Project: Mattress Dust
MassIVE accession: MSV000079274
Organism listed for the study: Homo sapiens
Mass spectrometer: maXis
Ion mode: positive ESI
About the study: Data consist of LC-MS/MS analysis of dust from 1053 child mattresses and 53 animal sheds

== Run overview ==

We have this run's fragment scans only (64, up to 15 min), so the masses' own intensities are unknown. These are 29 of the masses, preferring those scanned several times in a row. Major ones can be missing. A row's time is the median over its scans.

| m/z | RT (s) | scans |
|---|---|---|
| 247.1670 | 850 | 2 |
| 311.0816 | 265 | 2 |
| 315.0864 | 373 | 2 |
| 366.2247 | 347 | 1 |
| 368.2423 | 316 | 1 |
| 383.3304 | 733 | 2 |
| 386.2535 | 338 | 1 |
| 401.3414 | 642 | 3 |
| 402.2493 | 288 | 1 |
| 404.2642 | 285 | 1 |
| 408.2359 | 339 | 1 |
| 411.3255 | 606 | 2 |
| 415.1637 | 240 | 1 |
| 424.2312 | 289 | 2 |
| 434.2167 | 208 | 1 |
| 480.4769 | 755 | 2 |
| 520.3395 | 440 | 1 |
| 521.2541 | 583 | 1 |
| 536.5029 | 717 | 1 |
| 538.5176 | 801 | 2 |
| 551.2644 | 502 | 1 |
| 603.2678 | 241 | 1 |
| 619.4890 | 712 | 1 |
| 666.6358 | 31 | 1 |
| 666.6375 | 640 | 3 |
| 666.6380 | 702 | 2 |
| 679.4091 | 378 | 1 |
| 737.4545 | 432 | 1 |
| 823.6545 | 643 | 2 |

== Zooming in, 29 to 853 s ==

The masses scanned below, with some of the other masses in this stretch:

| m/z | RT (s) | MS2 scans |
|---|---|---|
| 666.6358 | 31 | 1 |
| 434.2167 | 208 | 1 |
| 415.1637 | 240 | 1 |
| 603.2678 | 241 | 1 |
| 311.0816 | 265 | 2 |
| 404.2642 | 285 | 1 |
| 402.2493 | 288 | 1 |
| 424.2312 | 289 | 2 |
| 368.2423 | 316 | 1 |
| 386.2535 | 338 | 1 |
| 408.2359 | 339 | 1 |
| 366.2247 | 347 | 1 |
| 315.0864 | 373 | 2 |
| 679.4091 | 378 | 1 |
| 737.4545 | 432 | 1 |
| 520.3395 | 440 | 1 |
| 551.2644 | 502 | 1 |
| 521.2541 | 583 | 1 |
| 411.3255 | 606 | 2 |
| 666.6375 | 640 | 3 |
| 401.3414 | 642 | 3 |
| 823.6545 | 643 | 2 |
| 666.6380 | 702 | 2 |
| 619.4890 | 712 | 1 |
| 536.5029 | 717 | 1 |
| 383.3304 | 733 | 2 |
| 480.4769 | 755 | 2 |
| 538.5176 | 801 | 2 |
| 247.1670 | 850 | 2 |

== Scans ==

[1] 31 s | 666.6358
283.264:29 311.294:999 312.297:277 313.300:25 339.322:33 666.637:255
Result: Ion formula probably C42H84NO4+. (p = 0.64).
Peaks: 311.294: C20H39O2+; 666.637: C42H84NO4+ precursor

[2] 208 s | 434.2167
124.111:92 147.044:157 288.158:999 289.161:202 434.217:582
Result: Ion formula probably C23H32NO7+. (p = 0.70).
Structure candidates for C23H31NO7 [M+H]+, most likely first: CC1OC(Oc2ccc3c4c2OC2C(O)CCC5C(C3)N(C)CCC452)C(O)C(O)C1O 0.33; CC1OC(Oc2ccc(C=CC(=O)OCC3CCN4CCCC34)cc2)C(O)C(O)C1O 0.03; none of these 0.64
Peaks: 124.111: C8H14N+; 147.044: C9H7O2+; 288.158: C17H22NO3+; 434.217: C23H32NO7+ precursor

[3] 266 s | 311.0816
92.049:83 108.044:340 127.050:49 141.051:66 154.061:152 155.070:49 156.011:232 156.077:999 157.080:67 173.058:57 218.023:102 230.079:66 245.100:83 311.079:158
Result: [M+H]+ of C12H14N4O4S, probably Sulfadimethoxine, COc1cc(NS(=O)(=O)c2ccc(N)cc2)nc(OC)n1. (p = 0.78). Likely class: Benzene and substituted derivatives.
Structure candidates for C12H14N4O4S [M+H]+, most likely first: Sulfadimethoxine, COc1cc(NS(=O)(=O)c2ccc(N)cc2)nc(OC)n1 0.78; sulphamoprine, COc1cc(OC)nc(NS(=O)(=O)c2ccc(N)cc2)n1 0.09; Sulfadoxine, COc1ncnc(NS(=O)(=O)c2ccc(N)cc2)c1OC 0.05; none of these 0.08
Peaks: 92.049: C6H6N+; 108.044: C6H6NO+; 127.050: C5H7N2O2+; 154.061: C6H8N3O2+; 155.070: C8H11O3+; 156.011: C6H6NO2S+; 156.077: C6H10N3O2+; 218.023: C6H8N3O4S+ (C6H7N lost); 311.079: C12H15N4O4S+ precursor

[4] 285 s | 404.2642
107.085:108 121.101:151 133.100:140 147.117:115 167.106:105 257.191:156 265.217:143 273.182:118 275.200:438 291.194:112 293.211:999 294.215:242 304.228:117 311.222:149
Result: Ion C20H38NO7+, likely [M+H]+ of C20H37NO7; structure open. (p = 0.86).
Structure candidates for C20H37NO7 [M+H]+, most likely first: O=C(O)CCCCCCCC(O)C(O)CCCCCCCC(=O)NCC(=O)O (in silico) 0.19; none of these 0.81
Peaks: 107.085: C8H11+; 121.101: C9H13+; 133.100: C10H13+; 147.117: C11H15+; 167.106: C10H15O2+; 257.191: C18H25O+; 265.217: C17H29O2+; 273.182: C18H25O2+; 275.200: C18H27O2+; 291.194: C18H27O3+; 293.211: C18H29O3+; 304.228: C19H30NO2+; 311.222: C18H31O4+ (C2H7NO3 lost)

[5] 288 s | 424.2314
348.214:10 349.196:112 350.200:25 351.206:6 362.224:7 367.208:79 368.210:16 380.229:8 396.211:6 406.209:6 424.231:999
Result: Ion C20H35NNaO7+, likely [M+Na]+ of C20H35NO7; structure open. This ion alone may not settle the call. (p = 0.85).
Peaks: 349.196: C18H30NaO5+ (C2H5NO2 lost); 424.231: C20H35NNaO7+ precursor

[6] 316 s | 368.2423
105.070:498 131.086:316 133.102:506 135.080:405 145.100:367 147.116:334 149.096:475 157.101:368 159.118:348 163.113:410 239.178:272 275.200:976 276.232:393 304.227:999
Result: Ion C20H34NO5+, likely [M+H]+ of C20H33NO5; structure open. (p = 0.89).
Peaks: 105.070: C8H9+; 131.086: C10H11+; 133.102: C10H13+; 135.080: C9H11O+; 145.100: C11H13+; 147.116: C11H15+; 149.096: C10H13O+; 157.101: C12H13+; 159.118: C12H15+; 163.113: C11H15O+; 239.178: C18H23+; 275.200: C18H27O2+ (C2H7NO3 lost); 276.232: C18H30NO+ (C2H4O4 lost); 304.227: C19H30NO2+ (CH2O2 + H2O lost)

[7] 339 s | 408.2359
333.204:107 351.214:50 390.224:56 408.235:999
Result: Ion C20H35NNaO6+, likely [M+Na]+ of C20H35NO6; structure open. This ion alone may not settle the call. (p = 0.91).
Peaks: 333.204: C18H30NaO4+ (C2H5NO2 lost); 390.224: C20H33NNaO5+ (H2O lost); 408.235: C20H35NNaO6+ precursor

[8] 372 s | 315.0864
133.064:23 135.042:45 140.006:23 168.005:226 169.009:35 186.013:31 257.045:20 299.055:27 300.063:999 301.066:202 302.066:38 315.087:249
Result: C17H14O6, seen as [M+H]+. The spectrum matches Pectolinarigenin, COc1ccc(-c2cc(=O)c3c(O)c(OC)c(O)cc3o2)cc1 (MSI level 2).
Peaks: 133.064: C9H9O+; 257.045: C14H9O5+ (C3H6O lost); 299.055: C16H11O6+ (CH4 lost); 315.087: C17H15O6+ precursor

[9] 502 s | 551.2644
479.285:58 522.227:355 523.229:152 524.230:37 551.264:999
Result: Ion C33H35N4O4+, likely [M+H]+ of C33H34N4O4; structure open. (p = 0.76).
Structure candidates for C33H34N4O4 [M+H]+, most likely first: CCCC1=C(C)c2cc3nc(cc4[nH]c(cc5[nH]c6c(c1n2)C(=O)OC(=O)c6c5C)C(CC)C4C)C(C(C)=O)=C3C 0.20; CCC1=C(C)C2=NC1=CC1=NC3=C(C(=O)OC(=O)C3=C1C)C1=NC(=CC3=NC(=C2)C(CC)=C3C)C(C)C1CCCO (in silico) 0.05; none of these 0.75
Peaks: 479.285: C31H35N4O+ (C2O3 lost); 551.264: C33H35N4O4+ precursor

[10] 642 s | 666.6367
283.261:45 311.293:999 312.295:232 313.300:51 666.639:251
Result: Ion formula probably C42H84NO4+. (p = 0.64).
Peaks: 283.261: C18H35O2+; 311.293: C20H39O2+; 666.639: C42H84NO4+ precursor

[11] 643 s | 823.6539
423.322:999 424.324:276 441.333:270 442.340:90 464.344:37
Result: Ion formula C54H88NaO4+; adduct and structure open. (p = 0.94)

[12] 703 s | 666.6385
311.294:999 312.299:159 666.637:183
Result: Tentatively dimethylbis[2-(octadecanoyloxy)ethyl]azanium, CCCCCCCCCCCCCCCCCC(=O)OCC[N+](C)(C)CCOC(=O)CCCCCCCCCCCCCCCCC or a related isomer (C42H84NO4, [M]+). (p = 0.51).
Structure candidates for C42H84NO4 [M]+, most likely first: dimethylbis[2-(octadecanoyloxy)ethyl]azanium, CCCCCCCCCCCCCCCCCC(=O)OCC[N+](C)(C)CCOC(=O)CCCCCCCCCCCCCCCCC 0.32; none of these 0.68
Peaks: 311.294: C20H39O2+; 666.637: C42H84NO4+ precursor

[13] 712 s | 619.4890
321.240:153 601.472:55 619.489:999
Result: Ion formula probably C36H68NaO6+. (p = 0.78)

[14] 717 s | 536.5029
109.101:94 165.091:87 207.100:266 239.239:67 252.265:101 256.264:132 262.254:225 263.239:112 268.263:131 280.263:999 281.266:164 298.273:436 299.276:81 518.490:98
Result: Ion C34H66NO3+, likely [M+H]+ of C34H65NO3; structure open. (p = 0.93).
Peaks: 109.101: C8H13+; 165.091: C10H13O2+; 239.239: C16H31O+; 256.264: C16H34NO+; 262.254: C18H32N+; 263.239: C18H31O+; 268.263: C17H34NO+; 280.263: C18H34NO+; 298.273: C18H36NO2+; 518.490: C34H64NO2+ (H2O lost)

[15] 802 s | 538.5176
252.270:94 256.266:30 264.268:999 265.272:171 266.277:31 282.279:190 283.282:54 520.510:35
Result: ceramide; Cer 18:1;O2/16:0; C34H67NO3; [M+H]+.
Peaks: 252.270: C17H34N+; 264.268: C18H34N+; 282.279: C18H36NO+

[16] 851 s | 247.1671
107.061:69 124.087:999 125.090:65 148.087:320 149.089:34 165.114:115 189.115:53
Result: Ion formula probably C12H19N6+. (p = 0.74).
Peaks: 107.061: C6H7N2+; 124.087: C6H10N3+; 148.087: C8H10N3+ (C4H9N3 lost); 165.114: C8H13N4+ (C4H6N2 lost); 189.115: C10H13N4+ (C2H6N2 lost)

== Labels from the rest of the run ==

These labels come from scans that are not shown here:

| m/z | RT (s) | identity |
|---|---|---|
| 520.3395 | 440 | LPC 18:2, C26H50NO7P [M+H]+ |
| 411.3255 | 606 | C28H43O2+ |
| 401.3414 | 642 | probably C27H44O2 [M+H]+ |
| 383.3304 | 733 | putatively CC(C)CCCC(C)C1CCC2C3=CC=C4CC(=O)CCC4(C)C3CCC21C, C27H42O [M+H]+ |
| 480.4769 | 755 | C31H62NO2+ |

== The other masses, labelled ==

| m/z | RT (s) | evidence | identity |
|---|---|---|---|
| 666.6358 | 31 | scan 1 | tentatively C42H84NO4+ |
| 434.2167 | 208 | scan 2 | tentatively C23H32NO7+ |
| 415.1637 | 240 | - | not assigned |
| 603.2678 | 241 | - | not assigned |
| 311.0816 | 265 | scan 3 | likely Sulfadimethoxine, C12H14N4O4S [M+H]+, often an added standard |
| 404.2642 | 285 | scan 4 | probably C20H37NO7 [M+H]+ |
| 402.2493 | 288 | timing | probably [M+H]+ of the molecule that gives 424.2312 (C20H35NO7) |
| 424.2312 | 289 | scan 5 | probably C20H35NO7 [M+Na]+ |
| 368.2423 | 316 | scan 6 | probably C20H33NO5 [M+H]+ |
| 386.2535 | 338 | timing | probably [M+H]+ of the molecule that gives 408.2359 (C20H35NO6) |
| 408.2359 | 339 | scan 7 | probably C20H35NO6 [M+Na]+ |
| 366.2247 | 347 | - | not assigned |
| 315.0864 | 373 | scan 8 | putatively Pectolinarigenin, C17H14O6 [M+H]+ |
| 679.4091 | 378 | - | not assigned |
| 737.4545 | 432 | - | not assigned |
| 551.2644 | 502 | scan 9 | probably C33H34N4O4 [M+H]+ |
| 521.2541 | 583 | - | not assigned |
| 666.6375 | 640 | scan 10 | tentatively C42H84NO4+ |
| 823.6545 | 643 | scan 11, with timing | probably [2M+Na]+ of the molecule that gives 401.3414 (C27H44O2) |
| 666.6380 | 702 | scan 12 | tentatively dimethylbis[2-(octadecanoyloxy)ethyl]azanium or an isomer, C42H84NO4 [M]+, usually a lab contaminant |
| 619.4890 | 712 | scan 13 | tentatively C36H68NaO6+ |
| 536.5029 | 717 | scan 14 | probably C34H65NO3 [M+H]+ |
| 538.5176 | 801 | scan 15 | Cer 18:1;O2/16:0, C34H67NO3 [M+H]+ |
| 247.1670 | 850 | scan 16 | tentatively C12H19N6+ |

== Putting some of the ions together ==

- At 289 s, 2 masses probably come from one molecule, C20H35NO7: 424.2312 [M+Na]+ and 402.2493 [M+H]+.
- At 339 s, 2 masses probably come from one molecule, C20H35NO6: 408.2359 [M+Na]+ and 386.2535 [M+H]+.
- At 642 s, 2 masses probably come from one molecule, C27H44O2: 401.3414 [M+H]+ and 823.6545 [2M+Na]+.